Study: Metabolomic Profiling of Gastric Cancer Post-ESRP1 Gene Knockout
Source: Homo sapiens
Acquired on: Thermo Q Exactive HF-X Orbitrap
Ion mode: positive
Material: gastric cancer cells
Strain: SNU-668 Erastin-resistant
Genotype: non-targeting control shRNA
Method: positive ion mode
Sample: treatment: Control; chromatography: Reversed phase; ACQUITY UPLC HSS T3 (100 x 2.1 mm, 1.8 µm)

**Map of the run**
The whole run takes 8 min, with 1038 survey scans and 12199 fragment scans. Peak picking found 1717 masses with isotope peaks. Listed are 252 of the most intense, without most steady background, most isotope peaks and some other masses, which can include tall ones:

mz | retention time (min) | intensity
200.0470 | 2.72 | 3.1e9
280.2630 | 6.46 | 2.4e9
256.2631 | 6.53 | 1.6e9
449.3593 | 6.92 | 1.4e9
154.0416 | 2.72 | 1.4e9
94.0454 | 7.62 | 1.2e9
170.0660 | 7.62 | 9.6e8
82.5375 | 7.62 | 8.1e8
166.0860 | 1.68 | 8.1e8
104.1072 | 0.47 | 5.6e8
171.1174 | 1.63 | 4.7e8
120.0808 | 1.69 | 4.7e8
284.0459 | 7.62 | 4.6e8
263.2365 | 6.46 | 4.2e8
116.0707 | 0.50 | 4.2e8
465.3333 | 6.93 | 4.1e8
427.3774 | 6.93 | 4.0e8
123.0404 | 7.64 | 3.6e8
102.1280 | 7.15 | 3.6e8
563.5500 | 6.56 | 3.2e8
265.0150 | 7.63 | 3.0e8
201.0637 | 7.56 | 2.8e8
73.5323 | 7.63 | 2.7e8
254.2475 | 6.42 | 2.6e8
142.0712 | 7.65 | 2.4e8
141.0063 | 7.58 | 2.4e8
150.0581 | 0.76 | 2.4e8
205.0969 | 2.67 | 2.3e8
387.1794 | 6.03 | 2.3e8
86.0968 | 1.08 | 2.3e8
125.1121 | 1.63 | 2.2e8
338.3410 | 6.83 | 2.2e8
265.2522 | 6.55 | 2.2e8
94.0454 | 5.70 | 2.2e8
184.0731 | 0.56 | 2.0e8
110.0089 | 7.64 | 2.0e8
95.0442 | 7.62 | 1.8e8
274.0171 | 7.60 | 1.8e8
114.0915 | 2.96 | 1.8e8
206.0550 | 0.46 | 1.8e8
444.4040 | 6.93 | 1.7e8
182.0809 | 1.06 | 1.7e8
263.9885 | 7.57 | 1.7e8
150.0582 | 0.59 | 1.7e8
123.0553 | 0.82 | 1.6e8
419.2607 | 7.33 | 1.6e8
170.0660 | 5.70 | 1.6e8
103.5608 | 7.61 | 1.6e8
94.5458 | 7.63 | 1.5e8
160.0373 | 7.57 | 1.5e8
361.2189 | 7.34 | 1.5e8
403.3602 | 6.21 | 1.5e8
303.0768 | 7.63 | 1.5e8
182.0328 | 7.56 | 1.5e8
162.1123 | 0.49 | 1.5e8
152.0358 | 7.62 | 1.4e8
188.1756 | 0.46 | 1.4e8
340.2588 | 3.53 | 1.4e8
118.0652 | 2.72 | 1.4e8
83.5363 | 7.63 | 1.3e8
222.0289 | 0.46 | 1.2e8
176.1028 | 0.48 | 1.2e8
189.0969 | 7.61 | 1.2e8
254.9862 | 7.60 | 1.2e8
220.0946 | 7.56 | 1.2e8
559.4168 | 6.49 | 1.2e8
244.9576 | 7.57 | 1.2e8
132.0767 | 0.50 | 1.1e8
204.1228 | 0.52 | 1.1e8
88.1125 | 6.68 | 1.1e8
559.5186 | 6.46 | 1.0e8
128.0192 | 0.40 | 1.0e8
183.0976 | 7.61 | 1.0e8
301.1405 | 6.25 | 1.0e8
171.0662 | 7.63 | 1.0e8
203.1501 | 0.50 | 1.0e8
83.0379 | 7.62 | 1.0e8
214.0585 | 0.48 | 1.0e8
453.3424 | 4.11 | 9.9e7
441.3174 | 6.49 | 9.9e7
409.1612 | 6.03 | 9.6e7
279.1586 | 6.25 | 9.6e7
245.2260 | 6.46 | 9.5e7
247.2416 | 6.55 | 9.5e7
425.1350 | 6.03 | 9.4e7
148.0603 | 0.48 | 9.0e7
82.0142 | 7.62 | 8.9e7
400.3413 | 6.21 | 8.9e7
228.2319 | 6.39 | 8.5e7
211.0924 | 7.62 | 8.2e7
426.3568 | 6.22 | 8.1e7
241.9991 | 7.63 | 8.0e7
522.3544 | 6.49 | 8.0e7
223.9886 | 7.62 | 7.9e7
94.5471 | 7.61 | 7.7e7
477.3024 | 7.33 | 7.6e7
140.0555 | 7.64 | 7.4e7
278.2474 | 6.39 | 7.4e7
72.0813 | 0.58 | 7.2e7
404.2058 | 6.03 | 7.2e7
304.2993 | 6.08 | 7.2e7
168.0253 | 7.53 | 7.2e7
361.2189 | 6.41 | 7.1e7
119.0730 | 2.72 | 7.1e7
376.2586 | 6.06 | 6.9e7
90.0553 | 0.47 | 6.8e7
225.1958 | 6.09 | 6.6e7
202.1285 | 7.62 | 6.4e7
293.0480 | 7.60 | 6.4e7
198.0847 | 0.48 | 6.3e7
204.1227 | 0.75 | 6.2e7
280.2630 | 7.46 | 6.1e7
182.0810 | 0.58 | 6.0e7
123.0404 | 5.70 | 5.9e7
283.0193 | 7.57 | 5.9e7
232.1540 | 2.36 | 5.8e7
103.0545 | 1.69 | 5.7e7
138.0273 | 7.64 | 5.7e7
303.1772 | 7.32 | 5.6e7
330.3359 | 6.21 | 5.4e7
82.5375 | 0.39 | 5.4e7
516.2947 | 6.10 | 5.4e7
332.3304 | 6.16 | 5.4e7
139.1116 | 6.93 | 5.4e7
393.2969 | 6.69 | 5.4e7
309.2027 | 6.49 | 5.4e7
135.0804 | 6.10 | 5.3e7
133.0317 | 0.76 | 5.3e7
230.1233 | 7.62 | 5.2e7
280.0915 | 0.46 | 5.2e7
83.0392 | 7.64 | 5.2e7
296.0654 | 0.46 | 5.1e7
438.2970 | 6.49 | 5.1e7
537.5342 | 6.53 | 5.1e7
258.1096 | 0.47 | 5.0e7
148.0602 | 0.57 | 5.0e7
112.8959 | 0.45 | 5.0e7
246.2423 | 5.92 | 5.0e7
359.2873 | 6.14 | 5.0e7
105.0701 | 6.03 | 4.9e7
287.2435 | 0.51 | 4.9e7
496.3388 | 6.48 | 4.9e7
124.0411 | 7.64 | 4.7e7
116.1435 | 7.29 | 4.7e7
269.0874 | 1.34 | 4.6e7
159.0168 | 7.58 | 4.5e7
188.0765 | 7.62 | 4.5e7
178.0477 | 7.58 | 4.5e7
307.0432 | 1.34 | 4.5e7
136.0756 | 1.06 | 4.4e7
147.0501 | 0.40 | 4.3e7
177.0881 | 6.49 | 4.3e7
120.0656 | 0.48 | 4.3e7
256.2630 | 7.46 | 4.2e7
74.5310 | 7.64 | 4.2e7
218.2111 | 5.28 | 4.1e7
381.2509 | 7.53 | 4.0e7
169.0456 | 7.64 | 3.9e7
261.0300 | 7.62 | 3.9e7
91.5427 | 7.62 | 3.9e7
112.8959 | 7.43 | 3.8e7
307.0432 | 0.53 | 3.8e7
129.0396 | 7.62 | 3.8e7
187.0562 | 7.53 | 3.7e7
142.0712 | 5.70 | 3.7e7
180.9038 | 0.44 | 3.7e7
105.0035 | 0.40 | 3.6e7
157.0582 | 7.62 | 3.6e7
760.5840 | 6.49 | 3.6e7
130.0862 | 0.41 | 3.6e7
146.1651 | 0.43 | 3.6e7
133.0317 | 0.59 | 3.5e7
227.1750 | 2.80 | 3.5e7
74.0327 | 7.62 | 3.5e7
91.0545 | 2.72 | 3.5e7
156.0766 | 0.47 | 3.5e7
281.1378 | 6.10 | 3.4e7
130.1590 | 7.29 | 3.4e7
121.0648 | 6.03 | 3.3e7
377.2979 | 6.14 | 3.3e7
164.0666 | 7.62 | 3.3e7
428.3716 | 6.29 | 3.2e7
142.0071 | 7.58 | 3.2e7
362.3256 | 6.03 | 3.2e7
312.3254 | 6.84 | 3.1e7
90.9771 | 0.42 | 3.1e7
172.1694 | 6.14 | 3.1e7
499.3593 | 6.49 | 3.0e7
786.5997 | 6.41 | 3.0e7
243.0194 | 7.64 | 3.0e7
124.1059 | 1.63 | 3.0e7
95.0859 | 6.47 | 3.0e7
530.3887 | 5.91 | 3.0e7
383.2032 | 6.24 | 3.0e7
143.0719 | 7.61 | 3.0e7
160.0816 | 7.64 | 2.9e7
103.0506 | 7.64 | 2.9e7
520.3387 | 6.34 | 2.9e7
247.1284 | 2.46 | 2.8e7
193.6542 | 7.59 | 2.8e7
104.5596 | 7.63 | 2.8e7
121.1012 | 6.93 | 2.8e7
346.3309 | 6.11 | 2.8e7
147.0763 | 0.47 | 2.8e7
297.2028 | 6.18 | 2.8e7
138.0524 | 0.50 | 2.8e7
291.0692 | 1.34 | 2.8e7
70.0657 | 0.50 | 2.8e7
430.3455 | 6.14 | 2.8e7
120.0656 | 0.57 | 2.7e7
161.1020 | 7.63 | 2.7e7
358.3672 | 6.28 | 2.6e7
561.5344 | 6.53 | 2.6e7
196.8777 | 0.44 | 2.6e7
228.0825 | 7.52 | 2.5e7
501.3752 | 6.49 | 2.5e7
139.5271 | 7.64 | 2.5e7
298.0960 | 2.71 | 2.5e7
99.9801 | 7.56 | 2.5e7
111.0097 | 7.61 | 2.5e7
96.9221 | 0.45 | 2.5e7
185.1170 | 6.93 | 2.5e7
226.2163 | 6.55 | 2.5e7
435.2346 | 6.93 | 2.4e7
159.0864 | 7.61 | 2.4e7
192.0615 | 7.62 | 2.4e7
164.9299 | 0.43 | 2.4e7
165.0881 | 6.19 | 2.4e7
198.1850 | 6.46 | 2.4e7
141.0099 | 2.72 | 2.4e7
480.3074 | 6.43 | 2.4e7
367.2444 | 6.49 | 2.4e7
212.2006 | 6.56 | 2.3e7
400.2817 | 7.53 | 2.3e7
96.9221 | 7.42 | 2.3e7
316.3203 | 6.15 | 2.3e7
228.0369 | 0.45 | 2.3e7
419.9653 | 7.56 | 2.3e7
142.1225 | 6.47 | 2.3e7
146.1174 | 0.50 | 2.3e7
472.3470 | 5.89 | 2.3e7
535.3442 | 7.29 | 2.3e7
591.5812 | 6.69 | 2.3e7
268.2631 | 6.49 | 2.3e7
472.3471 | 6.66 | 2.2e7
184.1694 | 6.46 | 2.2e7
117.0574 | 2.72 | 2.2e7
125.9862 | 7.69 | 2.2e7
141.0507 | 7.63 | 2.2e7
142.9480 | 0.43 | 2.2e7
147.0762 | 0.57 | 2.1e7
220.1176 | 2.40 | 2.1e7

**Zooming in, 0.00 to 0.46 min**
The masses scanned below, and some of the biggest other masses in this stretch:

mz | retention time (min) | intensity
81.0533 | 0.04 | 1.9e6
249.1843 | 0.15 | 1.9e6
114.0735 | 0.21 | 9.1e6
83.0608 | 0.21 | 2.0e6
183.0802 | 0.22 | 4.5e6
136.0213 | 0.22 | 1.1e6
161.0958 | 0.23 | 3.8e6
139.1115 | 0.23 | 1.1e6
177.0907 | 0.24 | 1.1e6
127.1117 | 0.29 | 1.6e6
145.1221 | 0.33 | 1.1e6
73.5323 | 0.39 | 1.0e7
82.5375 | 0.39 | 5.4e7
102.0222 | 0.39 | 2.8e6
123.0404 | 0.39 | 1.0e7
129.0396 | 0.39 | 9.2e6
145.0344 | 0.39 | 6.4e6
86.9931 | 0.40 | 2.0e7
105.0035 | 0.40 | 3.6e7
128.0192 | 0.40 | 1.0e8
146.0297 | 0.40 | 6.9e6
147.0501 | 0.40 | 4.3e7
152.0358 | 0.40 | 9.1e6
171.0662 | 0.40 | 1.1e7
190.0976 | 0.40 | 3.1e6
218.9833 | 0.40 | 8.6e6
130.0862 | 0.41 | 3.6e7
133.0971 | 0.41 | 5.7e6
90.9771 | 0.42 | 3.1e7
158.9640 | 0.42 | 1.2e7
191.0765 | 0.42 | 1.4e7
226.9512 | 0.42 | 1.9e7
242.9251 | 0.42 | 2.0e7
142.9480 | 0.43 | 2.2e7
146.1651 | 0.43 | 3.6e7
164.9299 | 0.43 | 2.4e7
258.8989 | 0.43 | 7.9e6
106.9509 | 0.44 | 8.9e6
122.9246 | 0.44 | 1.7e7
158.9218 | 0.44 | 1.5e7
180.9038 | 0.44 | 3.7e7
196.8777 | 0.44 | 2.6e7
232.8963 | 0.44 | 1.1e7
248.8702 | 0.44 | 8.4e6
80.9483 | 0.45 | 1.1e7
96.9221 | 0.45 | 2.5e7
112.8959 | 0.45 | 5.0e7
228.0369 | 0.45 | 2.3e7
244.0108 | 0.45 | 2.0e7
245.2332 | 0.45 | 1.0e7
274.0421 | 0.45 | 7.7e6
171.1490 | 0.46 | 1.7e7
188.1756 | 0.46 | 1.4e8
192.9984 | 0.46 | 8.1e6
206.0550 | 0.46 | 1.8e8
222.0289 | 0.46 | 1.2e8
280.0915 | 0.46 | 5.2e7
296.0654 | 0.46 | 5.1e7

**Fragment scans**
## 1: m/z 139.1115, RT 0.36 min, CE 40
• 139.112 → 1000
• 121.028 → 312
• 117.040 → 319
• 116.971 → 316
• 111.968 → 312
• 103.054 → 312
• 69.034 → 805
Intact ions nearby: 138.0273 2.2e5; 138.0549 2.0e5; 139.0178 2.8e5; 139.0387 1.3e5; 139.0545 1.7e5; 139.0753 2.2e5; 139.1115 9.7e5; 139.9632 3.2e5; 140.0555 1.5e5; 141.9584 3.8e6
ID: Composition C9H15O+; not identified further.

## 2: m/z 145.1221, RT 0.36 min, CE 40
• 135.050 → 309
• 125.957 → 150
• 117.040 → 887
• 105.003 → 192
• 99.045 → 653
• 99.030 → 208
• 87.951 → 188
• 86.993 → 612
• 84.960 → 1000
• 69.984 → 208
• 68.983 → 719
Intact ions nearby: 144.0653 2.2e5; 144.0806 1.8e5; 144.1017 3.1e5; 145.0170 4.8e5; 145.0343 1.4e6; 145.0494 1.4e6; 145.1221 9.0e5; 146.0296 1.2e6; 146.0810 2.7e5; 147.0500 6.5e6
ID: Likely formula C8H16O2 ([M+H]+, ion C8H17O2+). Some main peaks are unassigned, so the spectrum may be mixed. The spectrum may be mixed.

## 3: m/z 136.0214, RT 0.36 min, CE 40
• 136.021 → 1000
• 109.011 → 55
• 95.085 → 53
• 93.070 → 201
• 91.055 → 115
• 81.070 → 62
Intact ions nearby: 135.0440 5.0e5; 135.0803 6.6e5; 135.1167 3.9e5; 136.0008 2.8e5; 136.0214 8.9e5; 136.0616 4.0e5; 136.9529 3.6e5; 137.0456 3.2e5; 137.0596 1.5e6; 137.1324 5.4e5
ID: Best ion formula, uncertain: C7H6NS+. The call may need more than this one scan. The spectrum may be mixed.

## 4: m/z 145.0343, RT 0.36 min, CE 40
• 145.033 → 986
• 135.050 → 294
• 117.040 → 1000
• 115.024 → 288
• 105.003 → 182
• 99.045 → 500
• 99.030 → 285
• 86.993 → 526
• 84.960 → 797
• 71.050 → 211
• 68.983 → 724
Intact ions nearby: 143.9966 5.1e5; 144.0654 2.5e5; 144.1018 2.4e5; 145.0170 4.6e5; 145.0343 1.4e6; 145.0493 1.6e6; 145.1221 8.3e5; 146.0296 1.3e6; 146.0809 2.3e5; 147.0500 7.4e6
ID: Losses from the precursor: CO to 117.040. Small ions: 71.050 C4H7O+. No confident formula. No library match. The spectrum may be mixed.

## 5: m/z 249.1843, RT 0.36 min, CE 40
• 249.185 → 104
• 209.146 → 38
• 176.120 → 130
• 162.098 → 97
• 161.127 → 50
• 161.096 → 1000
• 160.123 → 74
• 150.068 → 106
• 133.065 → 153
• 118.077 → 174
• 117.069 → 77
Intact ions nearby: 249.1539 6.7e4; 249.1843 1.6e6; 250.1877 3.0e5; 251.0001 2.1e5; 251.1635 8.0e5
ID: Likely formula C16H24O2 ([M+H]+, ion C16H25O2+).
Annotated peaks:
- 249.185 precursor
- 176.120 C12H16O+•
- 161.096 C11H13O+ (loss of C5H12O)
- 150.068 C9H10O2+•
- 133.065 C9H9O+
- 118.077 C9H10+•
- 117.069 C9H9+

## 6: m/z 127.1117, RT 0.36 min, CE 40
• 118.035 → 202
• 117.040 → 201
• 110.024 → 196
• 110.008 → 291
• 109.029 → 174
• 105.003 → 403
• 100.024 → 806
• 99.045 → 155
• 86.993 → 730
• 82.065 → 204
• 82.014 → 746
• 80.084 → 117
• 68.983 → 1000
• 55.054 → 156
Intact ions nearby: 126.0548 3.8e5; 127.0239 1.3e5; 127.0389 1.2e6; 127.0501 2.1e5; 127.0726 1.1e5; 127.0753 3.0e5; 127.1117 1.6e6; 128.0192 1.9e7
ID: Best ion formula, uncertain: C8H15O+. Another ion of the same compound would help confirm this. Some main peaks are unassigned, so the spectrum may be mixed. The spectrum may be mixed.

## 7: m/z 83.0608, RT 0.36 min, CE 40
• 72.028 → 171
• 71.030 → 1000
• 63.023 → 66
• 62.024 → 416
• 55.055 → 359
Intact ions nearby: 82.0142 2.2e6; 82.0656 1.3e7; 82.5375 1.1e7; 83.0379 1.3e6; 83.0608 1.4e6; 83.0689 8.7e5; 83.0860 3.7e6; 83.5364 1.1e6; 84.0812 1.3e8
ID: Small ions: 55.055 C4H7+. No confident formula. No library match. The spectrum may be mixed.

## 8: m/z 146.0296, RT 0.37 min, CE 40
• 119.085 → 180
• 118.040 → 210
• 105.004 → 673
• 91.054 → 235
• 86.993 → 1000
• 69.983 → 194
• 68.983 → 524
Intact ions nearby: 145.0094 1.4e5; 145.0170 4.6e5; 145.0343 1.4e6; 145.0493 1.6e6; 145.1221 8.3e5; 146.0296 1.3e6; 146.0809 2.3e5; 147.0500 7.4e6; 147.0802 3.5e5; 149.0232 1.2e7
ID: Reads as magnesium adduct ion (MgC3H8NO4+).

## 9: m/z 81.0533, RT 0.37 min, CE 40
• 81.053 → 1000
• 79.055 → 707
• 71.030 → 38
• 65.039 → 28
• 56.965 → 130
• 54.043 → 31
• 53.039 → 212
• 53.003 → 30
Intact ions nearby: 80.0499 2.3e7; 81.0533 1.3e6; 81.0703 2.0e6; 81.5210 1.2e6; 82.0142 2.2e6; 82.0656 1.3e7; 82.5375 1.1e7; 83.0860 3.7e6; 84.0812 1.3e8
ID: No confident formula. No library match. The spectrum may be mixed.

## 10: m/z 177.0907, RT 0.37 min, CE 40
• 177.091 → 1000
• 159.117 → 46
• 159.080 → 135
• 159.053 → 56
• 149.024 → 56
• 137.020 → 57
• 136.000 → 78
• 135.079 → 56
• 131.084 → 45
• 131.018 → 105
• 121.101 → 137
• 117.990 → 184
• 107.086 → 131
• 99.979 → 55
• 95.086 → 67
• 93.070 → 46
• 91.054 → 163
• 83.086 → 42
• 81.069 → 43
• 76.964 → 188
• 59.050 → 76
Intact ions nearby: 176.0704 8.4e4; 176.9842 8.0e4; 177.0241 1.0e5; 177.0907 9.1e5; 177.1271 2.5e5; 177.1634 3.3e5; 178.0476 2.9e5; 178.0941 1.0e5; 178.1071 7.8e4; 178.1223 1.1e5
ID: Composition C11H13O2+; not identified further.

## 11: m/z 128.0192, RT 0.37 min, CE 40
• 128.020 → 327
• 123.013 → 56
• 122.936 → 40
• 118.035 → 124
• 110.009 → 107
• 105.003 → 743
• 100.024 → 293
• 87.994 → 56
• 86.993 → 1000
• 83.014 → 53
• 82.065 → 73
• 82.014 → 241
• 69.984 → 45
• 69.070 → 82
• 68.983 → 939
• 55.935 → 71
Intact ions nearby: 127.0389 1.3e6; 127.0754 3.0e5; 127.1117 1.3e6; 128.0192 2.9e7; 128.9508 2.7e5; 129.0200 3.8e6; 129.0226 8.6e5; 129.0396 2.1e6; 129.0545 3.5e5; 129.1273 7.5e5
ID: Reads as magnesium adduct ion (MgC3H6NO3+).

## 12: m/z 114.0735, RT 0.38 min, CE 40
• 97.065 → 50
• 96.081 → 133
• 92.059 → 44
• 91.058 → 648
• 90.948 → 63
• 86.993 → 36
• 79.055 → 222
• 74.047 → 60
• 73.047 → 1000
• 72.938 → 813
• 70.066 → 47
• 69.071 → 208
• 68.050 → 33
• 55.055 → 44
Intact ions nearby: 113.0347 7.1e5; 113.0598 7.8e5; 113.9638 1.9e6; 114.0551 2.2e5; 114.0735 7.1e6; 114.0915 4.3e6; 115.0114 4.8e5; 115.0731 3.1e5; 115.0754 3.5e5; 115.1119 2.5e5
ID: No confident formula. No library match.

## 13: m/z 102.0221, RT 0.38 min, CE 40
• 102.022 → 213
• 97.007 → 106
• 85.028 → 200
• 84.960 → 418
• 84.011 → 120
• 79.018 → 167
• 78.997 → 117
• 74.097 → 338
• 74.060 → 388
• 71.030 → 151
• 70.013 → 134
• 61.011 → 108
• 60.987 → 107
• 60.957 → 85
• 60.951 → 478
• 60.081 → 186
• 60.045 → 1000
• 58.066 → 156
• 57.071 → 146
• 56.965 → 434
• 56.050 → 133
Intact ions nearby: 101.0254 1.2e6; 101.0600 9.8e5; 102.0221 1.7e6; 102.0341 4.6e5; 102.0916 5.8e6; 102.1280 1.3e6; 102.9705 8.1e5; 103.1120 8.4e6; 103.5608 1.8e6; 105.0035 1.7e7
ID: Losses from the precursor: C2H7N to 56.965. No confident formula. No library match. The spectrum may be mixed.

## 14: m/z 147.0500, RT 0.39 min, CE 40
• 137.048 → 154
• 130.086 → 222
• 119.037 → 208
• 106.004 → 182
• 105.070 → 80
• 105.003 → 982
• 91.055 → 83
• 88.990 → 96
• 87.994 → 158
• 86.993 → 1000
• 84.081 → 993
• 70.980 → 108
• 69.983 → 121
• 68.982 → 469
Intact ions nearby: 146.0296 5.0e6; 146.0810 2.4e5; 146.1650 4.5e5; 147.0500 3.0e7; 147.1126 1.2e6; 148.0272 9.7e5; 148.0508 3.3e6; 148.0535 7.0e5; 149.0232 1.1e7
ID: Reads as magnesium adduct ion (MgC4H11O4+).

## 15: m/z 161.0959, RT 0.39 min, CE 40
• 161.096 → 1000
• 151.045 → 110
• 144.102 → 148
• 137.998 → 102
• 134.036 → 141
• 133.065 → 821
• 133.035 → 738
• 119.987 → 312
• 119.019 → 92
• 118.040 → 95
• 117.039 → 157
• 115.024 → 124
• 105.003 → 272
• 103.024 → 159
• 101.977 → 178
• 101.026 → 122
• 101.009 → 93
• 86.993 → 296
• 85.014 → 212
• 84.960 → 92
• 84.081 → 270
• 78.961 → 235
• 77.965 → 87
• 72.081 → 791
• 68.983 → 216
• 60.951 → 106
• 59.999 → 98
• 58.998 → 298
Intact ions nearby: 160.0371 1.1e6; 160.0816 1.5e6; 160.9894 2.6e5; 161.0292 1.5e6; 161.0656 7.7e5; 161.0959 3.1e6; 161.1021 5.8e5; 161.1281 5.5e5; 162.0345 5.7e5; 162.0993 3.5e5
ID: Losses from the precursor: C2H4 to 133.065. Small ions: 118.040 C6H4N3+, 84.081 C5H10N+. Often a marker: 84.081 (lysine or pipecolate immonium); isomers are possible. No confident formula. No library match. The spectrum may be mixed.

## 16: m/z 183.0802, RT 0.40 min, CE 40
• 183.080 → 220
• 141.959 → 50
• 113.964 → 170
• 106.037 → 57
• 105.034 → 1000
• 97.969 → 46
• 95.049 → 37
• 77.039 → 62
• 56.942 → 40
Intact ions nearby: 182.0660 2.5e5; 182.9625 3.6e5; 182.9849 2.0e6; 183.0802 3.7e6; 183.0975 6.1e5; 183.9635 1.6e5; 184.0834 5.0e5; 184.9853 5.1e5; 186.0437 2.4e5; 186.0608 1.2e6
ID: [M+H]+ of C13H10O; a weak lead is Benzophenone, O=C(c1ccccc1)c1ccccc1 or something close to it. Class: Benzene and substituted derivatives.
Annotated peaks:
- 183.080 precursor
- 105.034 C7H5O+ (loss of C6H6)
- 77.039 C6H5+
Chance of each structure for C13H10O [M+H]+:
- Benzophenone, O=C(c1ccccc1)c1ccccc1 (0.48)
- something else (0.52)

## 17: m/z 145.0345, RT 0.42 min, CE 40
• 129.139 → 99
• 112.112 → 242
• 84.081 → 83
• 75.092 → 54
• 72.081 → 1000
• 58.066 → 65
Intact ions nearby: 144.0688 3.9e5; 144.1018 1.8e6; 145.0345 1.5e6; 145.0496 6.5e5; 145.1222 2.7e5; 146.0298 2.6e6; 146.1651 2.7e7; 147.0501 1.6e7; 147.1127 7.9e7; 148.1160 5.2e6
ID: No confident formula. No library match.

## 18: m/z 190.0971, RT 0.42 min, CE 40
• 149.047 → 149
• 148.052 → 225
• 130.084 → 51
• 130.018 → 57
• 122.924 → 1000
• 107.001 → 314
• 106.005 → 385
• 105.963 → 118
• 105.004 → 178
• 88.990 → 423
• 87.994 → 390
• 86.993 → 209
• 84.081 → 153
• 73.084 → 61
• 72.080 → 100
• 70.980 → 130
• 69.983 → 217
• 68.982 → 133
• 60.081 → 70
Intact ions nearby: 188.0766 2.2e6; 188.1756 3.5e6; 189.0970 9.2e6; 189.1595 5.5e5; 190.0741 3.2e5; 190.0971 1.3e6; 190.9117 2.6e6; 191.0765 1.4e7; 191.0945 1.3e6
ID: Losses from the precursor: C3H6 to 148.052. Small ions: 84.081 C5H10N+, 72.080 C4H10N+, 60.081 C3H10N+. Often a marker: 84.081 (lysine or pipecolate immonium); isomers are possible. No confident formula. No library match.

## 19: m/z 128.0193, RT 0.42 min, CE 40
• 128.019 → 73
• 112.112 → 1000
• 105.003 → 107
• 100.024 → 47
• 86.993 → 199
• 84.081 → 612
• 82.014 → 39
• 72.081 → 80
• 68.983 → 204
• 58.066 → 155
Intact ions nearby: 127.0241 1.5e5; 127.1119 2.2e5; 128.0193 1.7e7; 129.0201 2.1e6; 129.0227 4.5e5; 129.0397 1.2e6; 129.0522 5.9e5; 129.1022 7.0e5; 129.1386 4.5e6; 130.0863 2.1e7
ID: No confident formula. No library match.

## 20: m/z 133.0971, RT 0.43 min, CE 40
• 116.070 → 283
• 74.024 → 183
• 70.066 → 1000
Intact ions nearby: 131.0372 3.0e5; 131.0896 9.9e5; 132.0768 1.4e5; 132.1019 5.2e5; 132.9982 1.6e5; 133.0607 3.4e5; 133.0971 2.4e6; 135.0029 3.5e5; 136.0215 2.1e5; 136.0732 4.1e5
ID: Composition C5H13N2O2+; not identified further.
Annotated peaks:
- 116.070 C5H10NO2+ (loss of NH3)
- 74.024 C2H4NO2+ (loss of C3H9N)
- 70.066 C4H8N+ (loss of CH5NO2)
Chance of each structure for C5H12N2O2 [M+H]+:
- Ornithine, NCCCC(N)C(=O)O (0.07)
- 2,4-diaminopentanoic acid, CC(N)CC(N)C(=O)O (0.06)
- something else (0.87)

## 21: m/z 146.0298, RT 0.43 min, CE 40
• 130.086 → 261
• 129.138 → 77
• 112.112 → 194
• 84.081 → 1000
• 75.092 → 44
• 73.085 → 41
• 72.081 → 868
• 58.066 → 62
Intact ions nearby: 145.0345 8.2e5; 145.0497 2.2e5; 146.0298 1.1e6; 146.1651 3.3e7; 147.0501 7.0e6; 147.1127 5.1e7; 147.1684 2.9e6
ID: No confident formula. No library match. The spectrum may be mixed.

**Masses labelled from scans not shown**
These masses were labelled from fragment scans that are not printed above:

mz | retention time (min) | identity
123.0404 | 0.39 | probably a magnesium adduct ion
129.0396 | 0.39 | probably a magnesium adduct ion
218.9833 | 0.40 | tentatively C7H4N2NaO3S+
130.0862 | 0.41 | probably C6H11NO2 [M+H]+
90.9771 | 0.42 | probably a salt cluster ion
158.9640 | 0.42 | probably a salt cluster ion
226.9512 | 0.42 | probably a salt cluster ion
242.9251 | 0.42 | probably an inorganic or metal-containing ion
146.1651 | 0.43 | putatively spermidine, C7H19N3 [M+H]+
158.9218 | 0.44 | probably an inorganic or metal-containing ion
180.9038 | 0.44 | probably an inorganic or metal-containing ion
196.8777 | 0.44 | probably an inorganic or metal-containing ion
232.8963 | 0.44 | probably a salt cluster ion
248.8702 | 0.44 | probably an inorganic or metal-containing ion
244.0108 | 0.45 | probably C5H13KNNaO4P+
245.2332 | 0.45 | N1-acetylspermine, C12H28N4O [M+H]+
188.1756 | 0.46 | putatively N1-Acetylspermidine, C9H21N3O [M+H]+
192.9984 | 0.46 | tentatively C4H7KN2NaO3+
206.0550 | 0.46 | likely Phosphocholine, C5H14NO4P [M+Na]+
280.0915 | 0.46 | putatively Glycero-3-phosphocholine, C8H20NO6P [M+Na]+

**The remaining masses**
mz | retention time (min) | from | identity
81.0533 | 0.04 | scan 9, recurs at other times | unknown (perhaps background, or a peak's tail)
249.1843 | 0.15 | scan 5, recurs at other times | probably C16H24O2 [M+H]+ (perhaps background, or a peak's tail)
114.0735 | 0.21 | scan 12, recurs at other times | unknown (perhaps background, or a peak's tail)
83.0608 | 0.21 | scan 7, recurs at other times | unknown (perhaps background, or a peak's tail)
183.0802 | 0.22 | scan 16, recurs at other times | tentatively Benzophenone or an isomer, C13H10O [M+H]+, usually a lab contaminant (perhaps background, or a peak's tail)
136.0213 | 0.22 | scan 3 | tentatively C7H6NS+ (the spectrum may be mixed)
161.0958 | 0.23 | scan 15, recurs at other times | unknown (perhaps background, or a peak's tail)
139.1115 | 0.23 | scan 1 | probably C9H15O+
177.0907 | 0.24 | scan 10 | probably C11H13O2+
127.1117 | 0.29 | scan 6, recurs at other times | tentatively C8H15O+ (the spectrum may be mixed) (perhaps background, or a peak's tail)
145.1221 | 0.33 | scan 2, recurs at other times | probably C8H16O2 [M+H]+ (the spectrum may be mixed) (perhaps background, or a peak's tail)
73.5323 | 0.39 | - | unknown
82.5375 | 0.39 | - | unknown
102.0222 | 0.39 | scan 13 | unknown
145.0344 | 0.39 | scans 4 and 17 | unknown
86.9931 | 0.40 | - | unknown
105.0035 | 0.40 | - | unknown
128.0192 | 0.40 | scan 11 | probably a magnesium adduct ion
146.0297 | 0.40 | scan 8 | probably a magnesium adduct ion
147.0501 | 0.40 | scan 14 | probably a magnesium adduct ion
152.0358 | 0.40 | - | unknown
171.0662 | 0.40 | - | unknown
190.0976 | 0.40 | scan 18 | unknown
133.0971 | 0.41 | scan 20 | C5H13N2O2+
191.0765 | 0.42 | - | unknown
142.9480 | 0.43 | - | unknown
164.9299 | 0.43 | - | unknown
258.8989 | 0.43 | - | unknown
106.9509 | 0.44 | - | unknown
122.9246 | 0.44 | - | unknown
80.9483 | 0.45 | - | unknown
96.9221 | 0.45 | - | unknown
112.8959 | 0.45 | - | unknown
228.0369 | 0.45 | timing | probably [M+2Na-H]+ of the molecule that gives 206.0550 (likely Phosphocholine)
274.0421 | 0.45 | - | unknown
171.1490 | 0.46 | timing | probably [M+H-NH3]+ of the molecule that gives 188.1756 (putatively N1-Acetylspermidine)
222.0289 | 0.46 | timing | probably [M+K]+ of the molecule that gives 206.0550 (likely Phosphocholine)
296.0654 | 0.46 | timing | probably [M+K]+ of the molecule that gives 280.0915 (putatively Glycero-3-phosphocholine)

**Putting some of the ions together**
- At 0.46 min, 3 masses probably come from one molecule, likely Phosphocholine (C5H14NO4P): 206.0550 [M+Na]+, 222.0289 [M+K]+ and 228.0369 [M+2Na-H]+.
- At 0.46 min, 2 masses probably come from one molecule, putatively N1-Acetylspermidine (C9H21N3O): 188.1756 [M+H]+ and 171.1490 [M+H-NH3]+.
- At 0.46 min, 2 masses probably come from one molecule, putatively Glycero-3-phosphocholine (C8H20NO6P): 280.0915 [M+Na]+ and 296.0654 [M+K]+.